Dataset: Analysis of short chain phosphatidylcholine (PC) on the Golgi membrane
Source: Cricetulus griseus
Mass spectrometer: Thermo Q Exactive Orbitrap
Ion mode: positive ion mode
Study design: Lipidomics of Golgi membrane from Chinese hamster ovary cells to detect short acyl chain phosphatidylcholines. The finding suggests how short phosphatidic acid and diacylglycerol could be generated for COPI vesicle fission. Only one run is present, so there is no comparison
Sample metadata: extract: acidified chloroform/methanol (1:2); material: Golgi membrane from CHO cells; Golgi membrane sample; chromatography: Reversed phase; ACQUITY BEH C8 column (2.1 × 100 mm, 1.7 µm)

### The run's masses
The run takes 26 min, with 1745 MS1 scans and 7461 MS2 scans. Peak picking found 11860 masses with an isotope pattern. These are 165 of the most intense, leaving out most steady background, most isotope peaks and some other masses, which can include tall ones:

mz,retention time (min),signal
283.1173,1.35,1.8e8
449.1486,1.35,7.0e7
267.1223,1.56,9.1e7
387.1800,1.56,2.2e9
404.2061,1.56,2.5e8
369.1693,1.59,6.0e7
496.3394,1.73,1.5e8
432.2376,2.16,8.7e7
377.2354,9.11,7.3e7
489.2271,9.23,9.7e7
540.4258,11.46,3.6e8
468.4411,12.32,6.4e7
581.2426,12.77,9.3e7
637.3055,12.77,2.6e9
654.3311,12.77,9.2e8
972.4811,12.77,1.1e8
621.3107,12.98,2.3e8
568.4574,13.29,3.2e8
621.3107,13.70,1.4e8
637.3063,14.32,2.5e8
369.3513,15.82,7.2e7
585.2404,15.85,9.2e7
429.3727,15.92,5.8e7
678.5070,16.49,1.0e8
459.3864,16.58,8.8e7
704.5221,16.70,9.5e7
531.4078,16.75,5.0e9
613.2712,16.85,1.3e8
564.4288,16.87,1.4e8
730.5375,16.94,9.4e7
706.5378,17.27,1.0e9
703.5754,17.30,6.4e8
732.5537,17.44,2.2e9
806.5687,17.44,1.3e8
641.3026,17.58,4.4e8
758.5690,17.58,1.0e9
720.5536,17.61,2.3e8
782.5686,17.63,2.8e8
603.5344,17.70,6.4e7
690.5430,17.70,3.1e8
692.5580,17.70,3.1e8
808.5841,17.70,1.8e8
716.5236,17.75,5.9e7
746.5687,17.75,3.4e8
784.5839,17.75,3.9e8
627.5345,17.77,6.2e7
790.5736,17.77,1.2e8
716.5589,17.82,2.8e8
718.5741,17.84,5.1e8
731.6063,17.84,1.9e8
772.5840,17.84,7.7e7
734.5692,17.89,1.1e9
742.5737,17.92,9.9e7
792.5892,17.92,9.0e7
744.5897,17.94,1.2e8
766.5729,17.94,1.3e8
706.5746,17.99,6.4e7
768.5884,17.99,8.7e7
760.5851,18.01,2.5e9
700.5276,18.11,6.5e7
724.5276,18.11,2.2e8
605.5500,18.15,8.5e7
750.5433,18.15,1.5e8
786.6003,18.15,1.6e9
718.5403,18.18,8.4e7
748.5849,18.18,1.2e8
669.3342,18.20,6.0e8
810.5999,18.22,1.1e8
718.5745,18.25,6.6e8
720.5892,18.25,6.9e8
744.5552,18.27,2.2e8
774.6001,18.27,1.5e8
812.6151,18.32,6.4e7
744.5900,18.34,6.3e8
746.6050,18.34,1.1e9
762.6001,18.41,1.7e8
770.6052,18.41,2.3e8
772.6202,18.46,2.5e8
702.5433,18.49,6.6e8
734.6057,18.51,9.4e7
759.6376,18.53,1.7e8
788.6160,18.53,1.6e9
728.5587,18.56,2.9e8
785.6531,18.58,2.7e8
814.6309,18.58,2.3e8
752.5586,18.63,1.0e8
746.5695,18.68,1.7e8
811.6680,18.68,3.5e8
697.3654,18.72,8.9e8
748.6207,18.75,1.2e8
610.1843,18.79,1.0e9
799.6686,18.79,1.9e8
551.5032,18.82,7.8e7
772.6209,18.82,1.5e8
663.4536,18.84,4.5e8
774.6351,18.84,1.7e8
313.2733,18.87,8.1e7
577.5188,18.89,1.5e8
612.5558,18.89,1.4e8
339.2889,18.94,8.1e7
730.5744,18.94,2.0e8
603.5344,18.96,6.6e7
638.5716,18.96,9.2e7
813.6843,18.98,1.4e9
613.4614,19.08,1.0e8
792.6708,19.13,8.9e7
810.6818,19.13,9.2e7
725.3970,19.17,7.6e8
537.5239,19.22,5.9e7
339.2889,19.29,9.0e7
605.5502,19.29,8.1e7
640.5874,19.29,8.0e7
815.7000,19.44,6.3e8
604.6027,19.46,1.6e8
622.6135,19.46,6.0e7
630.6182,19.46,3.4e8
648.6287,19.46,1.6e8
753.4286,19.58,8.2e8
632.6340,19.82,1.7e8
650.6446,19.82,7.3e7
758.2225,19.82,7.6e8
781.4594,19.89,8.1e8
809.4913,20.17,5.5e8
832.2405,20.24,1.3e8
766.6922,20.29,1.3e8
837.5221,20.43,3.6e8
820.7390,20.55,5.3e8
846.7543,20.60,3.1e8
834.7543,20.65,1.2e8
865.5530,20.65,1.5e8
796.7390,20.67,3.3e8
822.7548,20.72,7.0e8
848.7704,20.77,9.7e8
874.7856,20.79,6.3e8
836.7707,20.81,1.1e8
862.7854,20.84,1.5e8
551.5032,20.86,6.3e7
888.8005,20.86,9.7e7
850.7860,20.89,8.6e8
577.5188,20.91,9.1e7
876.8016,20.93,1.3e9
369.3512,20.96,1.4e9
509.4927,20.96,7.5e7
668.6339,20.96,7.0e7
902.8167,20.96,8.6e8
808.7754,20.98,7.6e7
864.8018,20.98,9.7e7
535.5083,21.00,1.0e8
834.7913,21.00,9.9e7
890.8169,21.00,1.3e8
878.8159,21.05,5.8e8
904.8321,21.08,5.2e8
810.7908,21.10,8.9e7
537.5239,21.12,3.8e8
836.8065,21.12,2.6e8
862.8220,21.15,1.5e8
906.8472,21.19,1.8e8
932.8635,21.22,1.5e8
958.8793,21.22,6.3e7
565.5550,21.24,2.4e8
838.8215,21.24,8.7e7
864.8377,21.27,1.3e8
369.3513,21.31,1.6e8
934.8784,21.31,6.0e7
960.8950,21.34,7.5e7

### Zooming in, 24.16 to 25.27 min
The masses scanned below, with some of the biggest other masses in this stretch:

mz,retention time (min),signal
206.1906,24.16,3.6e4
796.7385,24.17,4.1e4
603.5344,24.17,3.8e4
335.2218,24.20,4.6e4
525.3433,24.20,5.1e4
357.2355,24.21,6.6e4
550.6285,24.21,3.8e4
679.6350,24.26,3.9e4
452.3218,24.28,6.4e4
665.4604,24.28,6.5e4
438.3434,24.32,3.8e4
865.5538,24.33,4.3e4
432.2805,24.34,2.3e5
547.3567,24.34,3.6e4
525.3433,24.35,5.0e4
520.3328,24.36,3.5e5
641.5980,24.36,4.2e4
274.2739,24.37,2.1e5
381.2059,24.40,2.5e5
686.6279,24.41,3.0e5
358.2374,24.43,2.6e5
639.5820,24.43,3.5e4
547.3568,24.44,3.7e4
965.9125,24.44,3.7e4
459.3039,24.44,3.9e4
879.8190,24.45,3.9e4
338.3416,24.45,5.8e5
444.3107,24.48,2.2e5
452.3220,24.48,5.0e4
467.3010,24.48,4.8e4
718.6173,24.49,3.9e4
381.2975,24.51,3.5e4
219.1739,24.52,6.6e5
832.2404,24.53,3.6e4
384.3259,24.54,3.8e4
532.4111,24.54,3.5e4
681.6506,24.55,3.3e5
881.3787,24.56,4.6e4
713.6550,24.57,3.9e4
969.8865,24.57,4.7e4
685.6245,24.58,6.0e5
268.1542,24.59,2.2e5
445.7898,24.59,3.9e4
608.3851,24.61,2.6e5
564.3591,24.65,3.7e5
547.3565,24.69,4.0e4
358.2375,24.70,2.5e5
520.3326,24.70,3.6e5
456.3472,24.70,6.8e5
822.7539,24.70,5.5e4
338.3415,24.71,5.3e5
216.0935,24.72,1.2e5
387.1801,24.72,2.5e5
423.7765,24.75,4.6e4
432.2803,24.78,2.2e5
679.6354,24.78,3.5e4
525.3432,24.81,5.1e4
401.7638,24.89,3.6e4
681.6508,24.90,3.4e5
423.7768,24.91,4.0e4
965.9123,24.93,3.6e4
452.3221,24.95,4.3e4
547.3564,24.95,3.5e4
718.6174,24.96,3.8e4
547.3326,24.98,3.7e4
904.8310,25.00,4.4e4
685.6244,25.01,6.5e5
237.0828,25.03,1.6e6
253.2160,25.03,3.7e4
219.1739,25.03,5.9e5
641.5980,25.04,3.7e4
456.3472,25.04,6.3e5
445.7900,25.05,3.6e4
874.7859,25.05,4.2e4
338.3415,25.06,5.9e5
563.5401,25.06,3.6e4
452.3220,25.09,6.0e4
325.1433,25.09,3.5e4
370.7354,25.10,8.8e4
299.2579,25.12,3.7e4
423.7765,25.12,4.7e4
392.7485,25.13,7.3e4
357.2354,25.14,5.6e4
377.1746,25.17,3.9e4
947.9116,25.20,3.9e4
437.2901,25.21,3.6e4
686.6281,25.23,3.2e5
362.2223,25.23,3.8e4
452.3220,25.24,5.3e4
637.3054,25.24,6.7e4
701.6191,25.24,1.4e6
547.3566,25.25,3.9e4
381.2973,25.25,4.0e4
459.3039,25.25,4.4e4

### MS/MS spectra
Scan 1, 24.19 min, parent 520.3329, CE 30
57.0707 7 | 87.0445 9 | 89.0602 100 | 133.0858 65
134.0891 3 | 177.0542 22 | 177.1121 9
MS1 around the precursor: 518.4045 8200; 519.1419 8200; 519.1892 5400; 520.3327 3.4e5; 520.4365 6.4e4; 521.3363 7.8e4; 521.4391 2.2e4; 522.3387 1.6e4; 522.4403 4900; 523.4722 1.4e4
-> Tentative: undecaethylene glycol (C22H46O12, [M+NH4]+), OCCOCCOCCOCCOCCOCCOCCOCCOCCOCCOCCO, or a close isomer.
Peak formulas, by exact mass:
  m/z 177.1121 C8H17O4+
  m/z 133.0858 C6H13O3+
  m/z 89.0602 C4H9O2+
  m/z 87.0445 C4H7O2+

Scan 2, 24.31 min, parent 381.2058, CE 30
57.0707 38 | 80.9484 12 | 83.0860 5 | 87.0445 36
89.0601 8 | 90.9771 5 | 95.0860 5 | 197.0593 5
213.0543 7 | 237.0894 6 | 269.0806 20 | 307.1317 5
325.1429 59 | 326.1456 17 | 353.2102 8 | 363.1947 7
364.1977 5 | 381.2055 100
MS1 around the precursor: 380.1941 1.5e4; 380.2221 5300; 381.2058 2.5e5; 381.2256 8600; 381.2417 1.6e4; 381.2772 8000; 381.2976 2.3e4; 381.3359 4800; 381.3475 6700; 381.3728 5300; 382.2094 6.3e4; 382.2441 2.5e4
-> Likely formula C24H28O4 ([M+H]+, ion C24H29O4+).
Peak formulas, by exact mass:
  m/z 381.2055 C24H29O4+ precursor
  m/z 325.1429 C20H21O4+
  m/z 269.0806 C16H13O4+
  m/z 213.0543 C13H9O3+
  m/z 197.0593 C13H9O2+
  m/z 95.0860 C7H11+
  m/z 87.0445 C4H7O2+
  m/z 83.0860 C6H11+
  m/z 57.0707 C4H9+

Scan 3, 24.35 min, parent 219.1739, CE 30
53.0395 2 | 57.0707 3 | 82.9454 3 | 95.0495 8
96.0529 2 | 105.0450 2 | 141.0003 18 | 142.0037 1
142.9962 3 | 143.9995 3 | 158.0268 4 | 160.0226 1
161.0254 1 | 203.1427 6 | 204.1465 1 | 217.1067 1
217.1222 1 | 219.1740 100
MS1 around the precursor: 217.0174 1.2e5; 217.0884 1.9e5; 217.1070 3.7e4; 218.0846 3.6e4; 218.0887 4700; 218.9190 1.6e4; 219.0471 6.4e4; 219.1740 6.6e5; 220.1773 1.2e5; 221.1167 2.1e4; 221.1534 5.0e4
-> Best ion formula, uncertain: C15H23O+.

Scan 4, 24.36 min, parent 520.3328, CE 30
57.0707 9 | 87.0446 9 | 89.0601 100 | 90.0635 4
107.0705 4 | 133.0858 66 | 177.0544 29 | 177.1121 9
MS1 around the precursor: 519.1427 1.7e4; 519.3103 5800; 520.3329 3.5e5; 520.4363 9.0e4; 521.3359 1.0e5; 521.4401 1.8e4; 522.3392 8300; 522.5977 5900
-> Tentative: undecaethylene glycol (C22H46O12, [M+NH4]+), OCCOCCOCCOCCOCCOCCOCCOCCOCCOCCOCCO, or a close isomer.
Peak formulas, by exact mass:
  m/z 177.1121 C8H17O4+
  m/z 133.0858 C6H13O3+
  m/z 89.0601 C4H9O2+
  m/z 87.0446 C4H7O2+

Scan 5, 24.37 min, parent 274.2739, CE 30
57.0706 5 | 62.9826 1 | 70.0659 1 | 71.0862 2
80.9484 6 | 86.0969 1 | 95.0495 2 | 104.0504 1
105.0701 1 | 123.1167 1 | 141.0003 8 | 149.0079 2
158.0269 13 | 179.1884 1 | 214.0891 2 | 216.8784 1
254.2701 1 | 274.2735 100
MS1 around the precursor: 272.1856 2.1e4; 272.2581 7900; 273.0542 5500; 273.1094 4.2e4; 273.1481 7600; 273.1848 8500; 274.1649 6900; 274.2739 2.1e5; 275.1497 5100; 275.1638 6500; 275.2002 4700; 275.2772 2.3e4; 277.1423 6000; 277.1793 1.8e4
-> Best ion formula, uncertain: C16H36NO2+. The call may need more than this one scan.

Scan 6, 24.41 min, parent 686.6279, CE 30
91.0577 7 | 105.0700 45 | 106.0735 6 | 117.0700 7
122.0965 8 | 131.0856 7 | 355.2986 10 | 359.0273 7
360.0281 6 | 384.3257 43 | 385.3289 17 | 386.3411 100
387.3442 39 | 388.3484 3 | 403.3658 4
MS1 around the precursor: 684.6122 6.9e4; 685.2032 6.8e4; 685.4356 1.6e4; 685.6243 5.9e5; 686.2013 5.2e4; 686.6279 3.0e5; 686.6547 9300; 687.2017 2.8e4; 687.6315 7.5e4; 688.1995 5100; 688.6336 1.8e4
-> Tentative formulas, best first: C41H84NO6+, score 0.52. If right, neutral C41H80O6, [M+NH4]+. Under C41H84NO6+: fragments: 131.0856 C10H11+, 117.0700 C9H9+, 105.0700 C8H9+.

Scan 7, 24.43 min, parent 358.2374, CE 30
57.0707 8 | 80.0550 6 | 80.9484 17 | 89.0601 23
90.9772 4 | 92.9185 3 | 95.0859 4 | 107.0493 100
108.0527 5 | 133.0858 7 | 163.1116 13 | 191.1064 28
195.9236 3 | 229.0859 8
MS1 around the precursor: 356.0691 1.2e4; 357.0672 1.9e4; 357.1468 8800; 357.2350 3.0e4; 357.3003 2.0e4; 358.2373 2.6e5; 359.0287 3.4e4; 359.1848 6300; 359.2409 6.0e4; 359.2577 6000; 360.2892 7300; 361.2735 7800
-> Likely formula C22H28O3 ([M+NH4]+, ion C22H32NO3+).
Possible structures for C22H28O3 [M+NH4]+ (probability):
  0.06 (4-tert-butylphenyl) 2-(4-tert-butylphenoxy)acetate, CC(C)(C)c1ccc(OCC(=O)Oc2ccc(C(C)(C)C)cc2)cc1
  0.05 CC(C)(C)c1cc(Cc2ccc(OC=O)c(C(C)(C)C)c2)ccc1O (in silico)
  0.89 other
Peak formulas, by exact mass:
  m/z 229.0859 C14H13O3+
  m/z 191.1064 C12H15O2+
  m/z 163.1116 C11H15O+
  m/z 107.0493 C7H7O+
  m/z 57.0707 C4H9+

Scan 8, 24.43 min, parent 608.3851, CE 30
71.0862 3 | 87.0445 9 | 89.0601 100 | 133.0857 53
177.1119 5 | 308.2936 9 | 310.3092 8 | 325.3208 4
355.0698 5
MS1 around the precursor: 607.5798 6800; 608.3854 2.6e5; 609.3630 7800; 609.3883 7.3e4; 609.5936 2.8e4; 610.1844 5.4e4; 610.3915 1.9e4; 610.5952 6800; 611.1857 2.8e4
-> [M+NH4]+ of C26H54O14: HO-PEG13-OH, OCCOCCOCCOCCOCCOCCOCCOCCOCCOCCOCCOCCOCCO.
Possible structures for C26H54O14 [M+NH4]+ (probability):
  0.94 HO-PEG13-OH, OCCOCCOCCOCCOCCOCCOCCOCCOCCOCCOCCOCCOCCO
  0.06 other
Peak formulas, by exact mass:
  m/z 177.1119 C8H17O4+ (piece *CCOCCOCCOCCO)
  m/z 133.0857 C6H13O3+ (piece *CCOCCOCCO)
  m/z 89.0601 C4H9O2+ (piece *CCOCCO)
  m/z 87.0445 C4H7O2+

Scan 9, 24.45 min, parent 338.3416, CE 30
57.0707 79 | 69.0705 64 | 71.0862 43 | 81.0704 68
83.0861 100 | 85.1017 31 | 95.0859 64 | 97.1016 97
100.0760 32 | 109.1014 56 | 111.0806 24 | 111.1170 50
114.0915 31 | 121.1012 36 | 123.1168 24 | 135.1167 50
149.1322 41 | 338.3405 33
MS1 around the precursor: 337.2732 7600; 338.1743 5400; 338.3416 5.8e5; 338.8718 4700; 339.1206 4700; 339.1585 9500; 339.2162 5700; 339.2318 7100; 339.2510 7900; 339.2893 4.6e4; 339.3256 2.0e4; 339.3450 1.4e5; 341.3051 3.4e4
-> [M+H]+ of FA 22:1 amide, C22H43NO; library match, given at the level the spectrum supports.
Peak formulas, by exact mass:
  m/z 338.3405 C22H44NO+ precursor
  m/z 149.1322 C11H17+
  m/z 135.1167 C10H15+
  m/z 121.1012 C9H13+
  m/z 114.0915 C6H12NO+
  m/z 111.1170 C8H15+
  m/z 111.0806 C7H11O+
  m/z 109.1014 C8H13+
  m/z 100.0760 C5H10NO+
  m/z 97.1016 C7H13+
  m/z 95.0859 C7H11+
  m/z 85.1017 C6H13+
  m/z 83.0861 C6H11+
  m/z 81.0704 C6H9+
  m/z 71.0862 C5H11+
  m/z 69.0705 C5H9+
  m/z 57.0707 C4H9+

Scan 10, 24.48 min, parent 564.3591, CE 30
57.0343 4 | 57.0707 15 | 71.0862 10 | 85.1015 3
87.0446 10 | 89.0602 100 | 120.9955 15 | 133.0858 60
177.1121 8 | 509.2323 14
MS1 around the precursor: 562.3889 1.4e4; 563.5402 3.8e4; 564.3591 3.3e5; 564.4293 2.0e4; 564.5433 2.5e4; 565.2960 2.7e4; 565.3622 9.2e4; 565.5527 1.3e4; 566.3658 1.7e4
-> [M+NH4]+ of C24H50O13: dodecaethylene glycol, OCCOCCOCCOCCOCCOCCOCCOCCOCCOCCOCCOCCO.
Possible structures for C24H50O13 [M+NH4]+ (probability):
  0.92 dodecaethylene glycol, OCCOCCOCCOCCOCCOCCOCCOCCOCCOCCOCCOCCO
  0.08 other
Peak formulas, by exact mass:
  m/z 177.1121 C8H17O4+ (piece *CCOCCOCCOCCO)
  m/z 133.0858 C6H13O3+ (piece *CCOCCOCCO)
  m/z 89.0602 C4H9O2+ (piece *CCOCCO)
  m/z 87.0446 C4H7O2+
  m/z 71.0862 C5H11+
  m/z 57.0707 C4H9+

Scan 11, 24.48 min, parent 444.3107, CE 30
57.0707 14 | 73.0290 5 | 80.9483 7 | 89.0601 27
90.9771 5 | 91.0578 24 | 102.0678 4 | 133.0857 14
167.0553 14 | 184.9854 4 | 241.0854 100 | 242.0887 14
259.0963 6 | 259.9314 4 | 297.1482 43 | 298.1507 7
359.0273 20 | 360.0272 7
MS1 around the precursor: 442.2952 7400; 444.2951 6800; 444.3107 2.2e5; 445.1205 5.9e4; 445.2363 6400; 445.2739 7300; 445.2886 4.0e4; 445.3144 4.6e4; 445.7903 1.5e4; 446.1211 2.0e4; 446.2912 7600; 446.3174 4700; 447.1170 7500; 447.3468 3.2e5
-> Likely formula C27H38O4 ([M+NH4]+, ion C27H42NO4+).
Peak formulas, by exact mass:
  m/z 259.0963 C15H15O4+
  m/z 241.0854 C15H13O3+
  m/z 73.0290 C3H5O2+
  m/z 57.0707 C4H9+

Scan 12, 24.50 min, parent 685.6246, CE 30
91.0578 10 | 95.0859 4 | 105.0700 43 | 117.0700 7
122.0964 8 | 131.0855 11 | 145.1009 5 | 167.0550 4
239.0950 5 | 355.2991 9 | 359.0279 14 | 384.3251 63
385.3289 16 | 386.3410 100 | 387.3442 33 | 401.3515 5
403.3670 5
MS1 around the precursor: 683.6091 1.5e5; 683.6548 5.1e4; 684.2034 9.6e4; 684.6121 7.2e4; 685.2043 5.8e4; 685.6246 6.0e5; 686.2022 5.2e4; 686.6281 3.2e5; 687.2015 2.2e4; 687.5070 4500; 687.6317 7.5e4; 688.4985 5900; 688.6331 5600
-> Small ions: 131.0855 C10H11+, 122.0964 C8H12N+, 117.0700 C9H9+, 105.0700 C8H9+.

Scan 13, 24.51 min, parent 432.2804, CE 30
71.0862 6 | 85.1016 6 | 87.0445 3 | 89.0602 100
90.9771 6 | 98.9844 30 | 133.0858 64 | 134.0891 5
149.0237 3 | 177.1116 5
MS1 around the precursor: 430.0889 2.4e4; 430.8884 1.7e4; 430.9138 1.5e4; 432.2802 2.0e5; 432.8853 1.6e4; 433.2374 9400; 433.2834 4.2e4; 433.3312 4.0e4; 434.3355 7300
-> Likely Nonaethylene glycol, OCCOCCOCCOCCOCCOCCOCCOCCOCCO (C18H38O10, [M+NH4]+). Likely class: Organooxygen compounds.
Possible structures for C18H38O10 [M+NH4]+ (probability):
  0.85 Nonaethylene glycol, OCCOCCOCCOCCOCCOCCOCCOCCOCCO
  0.15 other
Peak formulas, by exact mass:
  m/z 177.1116 C8H17O4+ (piece *CCOCCOCCOCCO)
  m/z 133.0858 C6H13O3+ (piece *CCOCCOCCO)
  m/z 89.0602 C4H9O2+ (piece *CCOCCO)
  m/z 85.1016 C6H13+
  m/z 71.0862 C5H11+

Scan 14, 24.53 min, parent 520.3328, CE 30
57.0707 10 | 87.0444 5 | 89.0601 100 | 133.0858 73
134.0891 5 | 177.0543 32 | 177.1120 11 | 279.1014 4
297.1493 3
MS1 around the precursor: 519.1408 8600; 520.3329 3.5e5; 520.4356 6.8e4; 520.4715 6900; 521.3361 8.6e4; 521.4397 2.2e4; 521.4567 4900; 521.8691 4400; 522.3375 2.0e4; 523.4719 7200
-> [M+NH4]+ of C22H46O12: undecaethylene glycol, OCCOCCOCCOCCOCCOCCOCCOCCOCCOCCOCCO.
Possible structures for C22H46O12 [M+NH4]+ (probability):
  0.93 undecaethylene glycol, OCCOCCOCCOCCOCCOCCOCCOCCOCCOCCOCCO
  0.07 other
Peak formulas, by exact mass:
  m/z 177.1120 C8H17O4+ (piece *CCOCCOCCOCCO)
  m/z 177.0543 C10H9O3+
  m/z 133.0858 C6H13O3+ (piece *CCOCCOCCO)
  m/z 89.0601 C4H9O2+ (piece *CCOCCO)
  m/z 87.0444 C4H7O2+
  m/z 57.0707 C4H9+

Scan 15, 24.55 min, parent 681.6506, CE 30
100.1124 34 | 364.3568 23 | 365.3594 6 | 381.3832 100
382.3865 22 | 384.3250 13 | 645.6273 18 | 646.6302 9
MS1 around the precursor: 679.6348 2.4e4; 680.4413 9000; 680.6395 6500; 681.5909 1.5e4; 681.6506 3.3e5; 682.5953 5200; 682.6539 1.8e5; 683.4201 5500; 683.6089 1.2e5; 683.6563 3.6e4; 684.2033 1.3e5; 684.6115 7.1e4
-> Composition C42H85N2O4+; not identified further.

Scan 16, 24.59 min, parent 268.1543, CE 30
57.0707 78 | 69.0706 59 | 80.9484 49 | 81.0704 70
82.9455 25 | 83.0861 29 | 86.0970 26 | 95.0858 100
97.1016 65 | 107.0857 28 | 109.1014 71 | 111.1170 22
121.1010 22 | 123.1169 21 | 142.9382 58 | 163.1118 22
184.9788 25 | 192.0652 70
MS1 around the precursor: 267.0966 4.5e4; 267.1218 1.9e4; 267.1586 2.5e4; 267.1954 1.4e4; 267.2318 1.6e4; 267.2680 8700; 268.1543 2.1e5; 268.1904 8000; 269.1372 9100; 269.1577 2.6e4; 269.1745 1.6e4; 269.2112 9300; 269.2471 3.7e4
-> Composition C14H22NO4+; not identified further.
Peak formulas, by exact mass:
  m/z 163.1118 C11H15O+
  m/z 121.1010 C9H13+
  m/z 111.1170 C8H15+
  m/z 109.1014 C8H13+
  m/z 107.0857 C8H11+
  m/z 97.1016 C7H13+
  m/z 95.0858 C7H11+
  m/z 83.0861 C6H11+
  m/z 81.0704 C6H9+
  m/z 69.0706 C5H9+
  m/z 57.0707 C4H9+

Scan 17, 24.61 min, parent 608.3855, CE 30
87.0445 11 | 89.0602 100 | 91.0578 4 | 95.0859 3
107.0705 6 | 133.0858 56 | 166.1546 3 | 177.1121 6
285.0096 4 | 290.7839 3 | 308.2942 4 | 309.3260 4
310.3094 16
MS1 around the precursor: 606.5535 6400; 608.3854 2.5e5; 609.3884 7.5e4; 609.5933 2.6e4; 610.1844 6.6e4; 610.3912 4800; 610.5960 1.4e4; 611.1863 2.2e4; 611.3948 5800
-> [M+NH4]+ of C26H54O14: HO-PEG13-OH, OCCOCCOCCOCCOCCOCCOCCOCCOCCOCCOCCOCCOCCO.
Possible structures for C26H54O14 [M+NH4]+ (probability):
  0.93 HO-PEG13-OH, OCCOCCOCCOCCOCCOCCOCCOCCOCCOCCOCCOCCOCCO
  0.07 other
Peak formulas, by exact mass:
  m/z 308.2942 C20H38NO+
  m/z 177.1121 C8H17O4+ (piece *CCOCCOCCOCCO)
  m/z 133.0858 C6H13O3+ (piece *CCOCCOCCO)
  m/z 107.0705 C4H11O3+ (piece *OCCOCCO)
  m/z 89.0602 C4H9O2+ (piece *CCOCCO)
  m/z 87.0445 C4H7O2+

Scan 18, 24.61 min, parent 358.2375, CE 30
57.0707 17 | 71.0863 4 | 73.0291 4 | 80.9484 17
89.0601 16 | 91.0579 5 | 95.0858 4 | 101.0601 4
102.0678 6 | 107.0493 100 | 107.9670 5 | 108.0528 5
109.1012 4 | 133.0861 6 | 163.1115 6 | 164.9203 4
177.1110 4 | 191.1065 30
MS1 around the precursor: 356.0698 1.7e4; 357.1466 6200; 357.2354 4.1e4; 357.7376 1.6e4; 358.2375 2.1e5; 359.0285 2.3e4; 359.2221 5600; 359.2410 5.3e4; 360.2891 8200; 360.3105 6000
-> Likely formula C22H28O3 ([M+NH4]+, ion C22H32NO3+).
Possible structures for C22H28O3 [M+NH4]+ (probability):
  0.06 (4-tert-butylphenyl) 2-(4-tert-butylphenoxy)acetate, CC(C)(C)c1ccc(OCC(=O)Oc2ccc(C(C)(C)C)cc2)cc1
  0.05 CC(C)(C)c1cc(Cc2ccc(OC=O)c(C(C)(C)C)c2)ccc1O (in silico)
  0.89 other
Peak formulas, by exact mass:
  m/z 191.1065 C12H15O2+
  m/z 163.1115 C11H15O+
  m/z 109.1012 C8H13+
  m/z 107.0493 C7H7O+
  m/z 101.0601 C5H9O2+
  m/z 73.0291 C3H5O2+
  m/z 71.0863 C5H11+
  m/z 57.0707 C4H9+

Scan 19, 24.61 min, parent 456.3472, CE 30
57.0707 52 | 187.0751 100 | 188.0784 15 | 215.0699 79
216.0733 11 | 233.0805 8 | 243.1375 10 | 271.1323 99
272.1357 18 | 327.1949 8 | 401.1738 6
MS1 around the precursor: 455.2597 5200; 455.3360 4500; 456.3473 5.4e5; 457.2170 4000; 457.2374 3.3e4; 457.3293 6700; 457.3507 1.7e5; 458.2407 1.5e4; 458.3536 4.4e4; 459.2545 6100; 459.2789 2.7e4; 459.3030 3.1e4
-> Best ion formula, uncertain: C29H46NO3+.
Peak formulas, by exact mass:
  m/z 327.1949 C21H27O3+
  m/z 243.1375 C16H19O2+
  m/z 215.0699 C13H11O3+
  m/z 187.0751 C12H11O2+
  m/z 57.0707 C4H9+

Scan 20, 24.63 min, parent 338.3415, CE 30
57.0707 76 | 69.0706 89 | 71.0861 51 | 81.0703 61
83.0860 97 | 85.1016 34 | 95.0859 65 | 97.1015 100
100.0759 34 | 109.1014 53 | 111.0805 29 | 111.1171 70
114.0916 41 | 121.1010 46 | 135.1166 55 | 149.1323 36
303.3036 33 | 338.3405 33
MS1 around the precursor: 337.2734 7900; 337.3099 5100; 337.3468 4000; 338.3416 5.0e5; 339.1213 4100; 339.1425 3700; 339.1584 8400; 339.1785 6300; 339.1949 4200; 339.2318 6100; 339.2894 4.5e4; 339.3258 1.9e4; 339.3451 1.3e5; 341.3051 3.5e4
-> C22H43NO, seen as [M+H]+: FA 22:1 amide. The chain is known only by its carbons and double bonds.
Peak formulas, by exact mass:
  m/z 338.3405 C22H44NO+ precursor
  m/z 149.1323 C11H17+
  m/z 135.1166 C10H15+
  m/z 121.1010 C9H13+
  m/z 114.0916 C6H12NO+
  m/z 111.1171 C8H15+
  m/z 111.0805 C7H11O+
  m/z 109.1014 C8H13+
  m/z 100.0759 C5H10NO+
  m/z 97.1015 C7H13+
  m/z 95.0859 C7H11+
  m/z 85.1016 C6H13+
  m/z 83.0860 C6H11+
  m/z 81.0703 C6H9+
  m/z 71.0861 C5H11+
  m/z 69.0706 C5H9+
  m/z 57.0707 C4H9+

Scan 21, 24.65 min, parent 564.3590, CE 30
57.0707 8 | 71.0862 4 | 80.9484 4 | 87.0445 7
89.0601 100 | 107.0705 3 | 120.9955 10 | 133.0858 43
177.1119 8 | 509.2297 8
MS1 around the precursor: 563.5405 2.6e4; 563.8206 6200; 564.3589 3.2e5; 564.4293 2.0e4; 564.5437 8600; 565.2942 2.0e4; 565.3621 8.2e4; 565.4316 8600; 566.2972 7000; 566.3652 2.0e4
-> [M+NH4]+ of C24H50O13: dodecaethylene glycol, OCCOCCOCCOCCOCCOCCOCCOCCOCCOCCOCCOCCO. Likely class: Organooxygen compounds.
Possible structures for C24H50O13 [M+NH4]+ (probability):
  0.93 dodecaethylene glycol, OCCOCCOCCOCCOCCOCCOCCOCCOCCOCCOCCOCCO
  0.07 other
Peak formulas, by exact mass:
  m/z 177.1119 C8H17O4+ (piece *CCOCCOCCOCCO)
  m/z 133.0858 C6H13O3+ (piece *CCOCCOCCO)
  m/z 89.0601 C4H9O2+ (piece *CCOCCO)
  m/z 87.0445 C4H7O2+
  m/z 71.0862 C5H11+
  m/z 57.0707 C4H9+

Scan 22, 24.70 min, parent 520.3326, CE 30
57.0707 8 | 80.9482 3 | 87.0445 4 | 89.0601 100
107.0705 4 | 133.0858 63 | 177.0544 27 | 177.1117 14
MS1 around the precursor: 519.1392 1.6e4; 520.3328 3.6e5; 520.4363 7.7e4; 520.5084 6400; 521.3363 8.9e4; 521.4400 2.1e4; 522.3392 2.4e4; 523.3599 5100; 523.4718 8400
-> [M+NH4]+ of C22H46O12: undecaethylene glycol, OCCOCCOCCOCCOCCOCCOCCOCCOCCOCCOCCO.
Possible structures for C22H46O12 [M+NH4]+ (probability):
  0.92 undecaethylene glycol, OCCOCCOCCOCCOCCOCCOCCOCCOCCOCCOCCO
  0.08 other
Peak formulas, by exact mass:
  m/z 177.1117 C8H17O4+ (piece *CCOCCOCCOCCO)
  m/z 177.0544 C10H9O3+
  m/z 133.0858 C6H13O3+ (piece *CCOCCOCCO)
  m/z 89.0601 C4H9O2+ (piece *CCOCCO)
  m/z 87.0445 C4H7O2+
  m/z 57.0707 C4H9+

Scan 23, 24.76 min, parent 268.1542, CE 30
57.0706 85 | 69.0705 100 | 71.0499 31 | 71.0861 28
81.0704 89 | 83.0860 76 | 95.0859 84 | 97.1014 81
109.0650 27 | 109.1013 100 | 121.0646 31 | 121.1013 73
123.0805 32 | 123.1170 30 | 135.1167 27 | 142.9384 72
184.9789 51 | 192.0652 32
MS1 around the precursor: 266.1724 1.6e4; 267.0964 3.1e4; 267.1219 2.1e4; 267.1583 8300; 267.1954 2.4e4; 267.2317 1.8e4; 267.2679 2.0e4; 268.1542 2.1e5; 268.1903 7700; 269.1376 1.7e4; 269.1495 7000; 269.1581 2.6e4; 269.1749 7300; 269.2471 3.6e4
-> Likely formula C14H18O4 ([M+NH4]+, ion C14H22NO4+).
Peak formulas, by exact mass:
  m/z 135.1167 C10H15+
  m/z 123.0805 C8H11O+
  m/z 121.1013 C9H13+
  m/z 121.0646 C8H9O+
  m/z 109.1013 C8H13+
  m/z 109.0650 C7H9O+
  m/z 97.1014 C7H13+
  m/z 95.0859 C7H11+
  m/z 83.0860 C6H11+
  m/z 81.0704 C6H9+
  m/z 71.0861 C5H11+
  m/z 71.0499 C4H7O+
  m/z 69.0705 C5H9+
  m/z 57.0706 C4H9+

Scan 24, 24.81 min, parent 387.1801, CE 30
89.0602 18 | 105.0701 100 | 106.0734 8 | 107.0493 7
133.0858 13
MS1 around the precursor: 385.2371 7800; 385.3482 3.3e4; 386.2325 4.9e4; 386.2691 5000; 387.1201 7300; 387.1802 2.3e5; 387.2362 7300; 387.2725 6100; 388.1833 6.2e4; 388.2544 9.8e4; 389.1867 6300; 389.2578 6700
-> Likely formula C22H26O6 ([M+H]+, ion C22H27O6+).
Possible structures for C22H26O6 [M+H]+ (probability):
  0.45 Cc1ccc(C2OC3COC(c4ccc(C)cc4)OC3C(C(O)CO)O2)cc1
  0.06 CC1(c2ccccc2)OC2COC(C)(c3ccccc3)OC2C(C(O)CO)O1
  0.06 Cc1ccc(COC2OC3COC(c4ccc(C)cc4)OC3C(O)C2O)cc1
  0.05 Cc1ccc(C2OCC(C3OC(c4ccc(C)cc4)OC3C(O)CO)O2)cc1
  0.04 Tofogliflozin, CCc1ccc(Cc2ccc3c(c2)C2(OC3)OC(CO)C(O)C(O)C2O)cc1
  0.34 other
Peak formulas, by exact mass:
  m/z 107.0493 C7H7O+
  m/z 105.0701 C8H9+

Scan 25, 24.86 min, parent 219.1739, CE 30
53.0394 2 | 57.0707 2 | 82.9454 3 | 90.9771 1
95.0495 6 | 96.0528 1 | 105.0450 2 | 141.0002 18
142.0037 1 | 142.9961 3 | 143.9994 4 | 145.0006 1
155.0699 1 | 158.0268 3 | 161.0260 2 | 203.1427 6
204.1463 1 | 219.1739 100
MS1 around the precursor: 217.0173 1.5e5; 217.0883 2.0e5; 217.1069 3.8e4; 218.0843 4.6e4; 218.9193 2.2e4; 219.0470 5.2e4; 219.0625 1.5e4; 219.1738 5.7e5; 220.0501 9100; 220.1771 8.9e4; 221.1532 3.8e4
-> Best ion formula, uncertain: C15H23O+.

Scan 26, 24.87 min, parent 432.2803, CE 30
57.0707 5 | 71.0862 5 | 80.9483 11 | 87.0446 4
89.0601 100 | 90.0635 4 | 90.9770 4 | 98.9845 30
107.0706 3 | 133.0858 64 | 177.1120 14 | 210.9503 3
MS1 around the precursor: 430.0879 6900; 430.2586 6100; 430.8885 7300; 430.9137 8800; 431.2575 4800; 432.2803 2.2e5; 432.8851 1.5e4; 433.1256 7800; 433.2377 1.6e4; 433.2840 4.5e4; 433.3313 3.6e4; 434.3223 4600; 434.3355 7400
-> Likely Nonaethylene glycol, OCCOCCOCCOCCOCCOCCOCCOCCOCCO (C18H38O10, [M+NH4]+).
Possible structures for C18H38O10 [M+NH4]+ (probability):
  0.84 Nonaethylene glycol, OCCOCCOCCOCCOCCOCCOCCOCCOCCO
  0.16 other
Peak formulas, by exact mass:
  m/z 177.1120 C8H17O4+ (piece *CCOCCOCCOCCO)
  m/z 133.0858 C6H13O3+ (piece *CCOCCOCCO)
  m/z 89.0601 C4H9O2+ (piece *CCOCCO)
  m/z 87.0446 C4H7O2+
  m/z 71.0862 C5H11+
  m/z 57.0707 C4H9+

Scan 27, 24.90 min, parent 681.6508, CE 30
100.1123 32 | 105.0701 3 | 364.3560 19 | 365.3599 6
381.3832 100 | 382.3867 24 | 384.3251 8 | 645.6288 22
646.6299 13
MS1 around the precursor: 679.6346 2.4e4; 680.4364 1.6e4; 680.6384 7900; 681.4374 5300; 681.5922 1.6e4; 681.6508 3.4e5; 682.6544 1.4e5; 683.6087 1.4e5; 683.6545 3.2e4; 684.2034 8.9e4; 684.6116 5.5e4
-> Composition C42H85N2O4+; not identified further.

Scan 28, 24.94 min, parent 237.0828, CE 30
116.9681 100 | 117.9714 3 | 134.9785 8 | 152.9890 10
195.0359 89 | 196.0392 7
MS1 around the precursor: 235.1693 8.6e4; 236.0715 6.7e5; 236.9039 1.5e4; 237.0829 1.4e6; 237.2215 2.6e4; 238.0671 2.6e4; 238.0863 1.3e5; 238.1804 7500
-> Likely inorganic or metal-containing ion.

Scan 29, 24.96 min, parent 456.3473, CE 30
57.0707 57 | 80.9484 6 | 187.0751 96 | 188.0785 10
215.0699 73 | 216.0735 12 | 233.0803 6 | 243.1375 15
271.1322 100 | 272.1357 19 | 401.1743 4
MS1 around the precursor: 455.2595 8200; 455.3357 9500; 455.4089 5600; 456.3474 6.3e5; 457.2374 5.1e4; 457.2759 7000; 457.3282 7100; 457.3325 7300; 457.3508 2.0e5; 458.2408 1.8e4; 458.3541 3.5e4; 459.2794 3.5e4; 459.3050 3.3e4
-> Best ion formula, uncertain: C29H46NO3+.
Peak formulas, by exact mass:
  m/z 243.1375 C16H19O2+
  m/z 215.0699 C13H11O3+
  m/z 187.0751 C12H11O2+
  m/z 57.0707 C4H9+

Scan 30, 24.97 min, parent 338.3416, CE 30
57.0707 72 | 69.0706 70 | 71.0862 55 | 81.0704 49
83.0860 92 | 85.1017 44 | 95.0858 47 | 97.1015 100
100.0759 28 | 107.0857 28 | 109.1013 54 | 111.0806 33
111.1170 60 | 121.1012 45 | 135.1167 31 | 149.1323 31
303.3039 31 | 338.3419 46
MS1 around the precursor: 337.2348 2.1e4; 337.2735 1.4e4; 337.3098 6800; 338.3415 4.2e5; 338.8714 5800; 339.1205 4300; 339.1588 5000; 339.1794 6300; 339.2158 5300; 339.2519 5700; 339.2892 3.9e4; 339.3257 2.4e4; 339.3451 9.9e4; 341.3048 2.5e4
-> C22H43NO, seen as [M+H]+: FA 22:1 amide.
Peak formulas, by exact mass:
  m/z 338.3419 C22H44NO+ precursor
  m/z 149.1323 C11H17+
  m/z 135.1167 C10H15+
  m/z 121.1012 C9H13+
  m/z 111.1170 C8H15+
  m/z 111.0806 C7H11O+
  m/z 109.1013 C8H13+
  m/z 107.0857 C8H11+
  m/z 100.0759 C5H10NO+
  m/z 97.1015 C7H13+
  m/z 95.0858 C7H11+
  m/z 85.1017 C6H13+
  m/z 83.0860 C6H11+
  m/z 81.0704 C6H9+
  m/z 71.0862 C5H11+
  m/z 69.0706 C5H9+
  m/z 57.0707 C4H9+

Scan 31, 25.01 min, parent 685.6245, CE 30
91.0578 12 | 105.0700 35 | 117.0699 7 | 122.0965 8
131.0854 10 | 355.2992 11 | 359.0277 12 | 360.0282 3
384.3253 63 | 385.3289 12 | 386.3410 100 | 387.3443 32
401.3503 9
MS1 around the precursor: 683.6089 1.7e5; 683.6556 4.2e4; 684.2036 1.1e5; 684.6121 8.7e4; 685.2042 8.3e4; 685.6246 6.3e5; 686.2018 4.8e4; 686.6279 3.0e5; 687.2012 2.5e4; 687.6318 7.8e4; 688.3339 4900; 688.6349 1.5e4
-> Small ions: 131.0854 C10H11+, 122.0965 C8H12N+, 117.0699 C9H9+, 105.0700 C8H9+.

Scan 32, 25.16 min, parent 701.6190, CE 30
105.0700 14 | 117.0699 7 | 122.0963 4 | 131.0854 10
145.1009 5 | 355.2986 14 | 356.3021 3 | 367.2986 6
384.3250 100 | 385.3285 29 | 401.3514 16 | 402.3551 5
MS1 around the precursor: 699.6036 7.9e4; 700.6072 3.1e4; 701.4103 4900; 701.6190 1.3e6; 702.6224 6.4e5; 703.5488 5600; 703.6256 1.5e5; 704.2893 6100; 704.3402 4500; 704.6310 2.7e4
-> Tentatively CCCCCCC(O)CCCCCCCCCCC(=O)NCc1cccc(CNC(=O)CCCCCCCCCCC(O)CCCCCC)c1 or a related isomer (C44H80N2O4, [M+H]+).
Peak formulas, by exact mass:
  m/z 145.1009 C11H13+
  m/z 131.0854 C10H11+
  m/z 122.0963 C8H12N+
  m/z 117.0699 C9H9+
  m/z 105.0700 C8H9+

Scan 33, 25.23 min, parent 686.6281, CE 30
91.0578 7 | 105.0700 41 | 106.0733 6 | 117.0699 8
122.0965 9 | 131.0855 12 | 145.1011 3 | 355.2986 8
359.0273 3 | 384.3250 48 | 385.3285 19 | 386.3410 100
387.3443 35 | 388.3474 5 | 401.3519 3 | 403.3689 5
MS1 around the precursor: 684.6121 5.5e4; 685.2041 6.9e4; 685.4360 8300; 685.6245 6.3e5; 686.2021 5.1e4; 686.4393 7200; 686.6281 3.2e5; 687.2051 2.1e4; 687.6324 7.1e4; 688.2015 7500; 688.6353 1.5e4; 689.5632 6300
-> Tentative formulas, best first: C41H84NO6+, score 0.70. If right, neutral C41H80O6, [M+NH4]+. Under C41H84NO6+: fragments: 131.0855 C10H11+, 117.0699 C9H9+, 105.0700 C8H9+.

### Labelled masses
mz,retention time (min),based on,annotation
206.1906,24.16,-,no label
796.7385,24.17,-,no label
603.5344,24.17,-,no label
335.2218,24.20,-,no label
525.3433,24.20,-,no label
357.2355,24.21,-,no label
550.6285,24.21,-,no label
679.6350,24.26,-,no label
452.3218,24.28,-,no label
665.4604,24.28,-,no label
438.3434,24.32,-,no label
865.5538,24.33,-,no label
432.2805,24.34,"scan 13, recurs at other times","likely Nonaethylene glycol, C18H38O10 [M+NH4]+, usually a lab contaminant (perhaps background, or a peak's tail)"
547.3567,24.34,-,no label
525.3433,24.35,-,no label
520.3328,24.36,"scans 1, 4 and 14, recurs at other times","undecaethylene glycol, C22H46O12 [M+NH4]+, usually a lab contaminant (perhaps background, or a peak's tail)"
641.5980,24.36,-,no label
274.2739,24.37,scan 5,tentatively C16H36NO2+
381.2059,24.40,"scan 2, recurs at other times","probably C24H28O4 [M+H]+ (perhaps background, or a peak's tail)"
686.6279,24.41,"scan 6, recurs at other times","no label (perhaps background, or a peak's tail)"
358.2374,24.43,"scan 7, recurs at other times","probably C22H28O3 [M+NH4]+ (perhaps background, or a peak's tail)"
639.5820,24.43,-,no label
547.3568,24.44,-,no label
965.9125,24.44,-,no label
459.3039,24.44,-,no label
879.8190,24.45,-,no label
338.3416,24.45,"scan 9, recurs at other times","putatively FA 22:1 amide, C22H43NO [M+H]+, usually a lab contaminant (perhaps background, or a peak's tail)"
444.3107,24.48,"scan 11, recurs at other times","probably C27H38O4 [M+NH4]+ (perhaps background, or a peak's tail)"
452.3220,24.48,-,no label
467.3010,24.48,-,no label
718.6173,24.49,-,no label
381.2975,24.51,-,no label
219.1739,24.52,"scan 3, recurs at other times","tentatively C15H23O+ (perhaps background, or a peak's tail)"
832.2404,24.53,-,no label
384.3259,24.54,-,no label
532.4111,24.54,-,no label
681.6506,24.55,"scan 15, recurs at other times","probably C42H85N2O4+ (perhaps background, or a peak's tail)"
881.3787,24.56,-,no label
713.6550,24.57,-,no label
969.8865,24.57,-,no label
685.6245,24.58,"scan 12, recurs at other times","no label (perhaps background, or a peak's tail)"
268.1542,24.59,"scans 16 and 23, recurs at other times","probably C14H18O4 [M+NH4]+ (perhaps background, or a peak's tail)"
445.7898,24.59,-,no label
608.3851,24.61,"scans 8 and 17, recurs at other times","HO-PEG13-OH, C26H54O14 [M+NH4]+, usually a lab contaminant (perhaps background, or a peak's tail)"
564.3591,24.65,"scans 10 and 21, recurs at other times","dodecaethylene glycol, C24H50O13 [M+NH4]+, usually a lab contaminant (perhaps background, or a peak's tail)"
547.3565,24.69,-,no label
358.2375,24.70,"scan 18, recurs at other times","probably C22H28O3 [M+NH4]+ (perhaps background, or a peak's tail)"
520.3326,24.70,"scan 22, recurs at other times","undecaethylene glycol, C22H46O12 [M+NH4]+, usually a lab contaminant (perhaps background, or a peak's tail)"
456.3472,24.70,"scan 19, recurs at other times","tentatively C29H46NO3+ (perhaps background, or a peak's tail)"
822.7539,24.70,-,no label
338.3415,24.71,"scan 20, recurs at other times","putatively FA 22:1 amide, C22H43NO [M+H]+, usually a lab contaminant (perhaps background, or a peak's tail)"
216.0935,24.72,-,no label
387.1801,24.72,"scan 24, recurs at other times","probably C22H26O6 [M+H]+ (perhaps background, or a peak's tail)"
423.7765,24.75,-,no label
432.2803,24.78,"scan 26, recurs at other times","likely Nonaethylene glycol, C18H38O10 [M+NH4]+, usually a lab contaminant (perhaps background, or a peak's tail)"
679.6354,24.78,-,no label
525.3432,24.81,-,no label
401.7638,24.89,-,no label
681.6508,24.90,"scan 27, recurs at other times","probably C42H85N2O4+ (perhaps background, or a peak's tail)"
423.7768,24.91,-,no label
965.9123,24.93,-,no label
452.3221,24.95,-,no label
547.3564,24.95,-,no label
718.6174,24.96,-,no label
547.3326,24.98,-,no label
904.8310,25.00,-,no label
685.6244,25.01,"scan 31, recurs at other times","no label (perhaps background, or a peak's tail)"
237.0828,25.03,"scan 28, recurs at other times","probably an inorganic or metal-containing ion (perhaps background, or a peak's tail)"
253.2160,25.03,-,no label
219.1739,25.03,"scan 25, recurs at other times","tentatively C15H23O+ (perhaps background, or a peak's tail)"
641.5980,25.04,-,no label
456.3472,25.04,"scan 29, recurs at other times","tentatively C29H46NO3+ (perhaps background, or a peak's tail)"
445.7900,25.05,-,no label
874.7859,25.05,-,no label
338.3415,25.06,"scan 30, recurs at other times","putatively FA 22:1 amide, C22H43NO [M+H]+, usually a lab contaminant (perhaps background, or a peak's tail)"
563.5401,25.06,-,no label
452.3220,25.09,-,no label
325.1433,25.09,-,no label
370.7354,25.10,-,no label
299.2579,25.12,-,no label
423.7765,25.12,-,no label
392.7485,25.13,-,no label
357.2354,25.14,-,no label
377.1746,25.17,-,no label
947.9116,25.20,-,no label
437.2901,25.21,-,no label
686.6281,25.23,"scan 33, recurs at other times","no label (perhaps background, or a peak's tail)"
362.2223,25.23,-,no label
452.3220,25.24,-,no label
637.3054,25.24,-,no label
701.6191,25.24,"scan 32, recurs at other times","tentatively CCCCCCC(O)CCCCCCCCCCC(=O)NCc1cccc(CNC(=O)CCCCCCCCCCC(O)CCCCCC)c1 or an isomer, C44H80N2O4 [M+H]+, usually a lab contaminant (perhaps background, or a peak's tail)"
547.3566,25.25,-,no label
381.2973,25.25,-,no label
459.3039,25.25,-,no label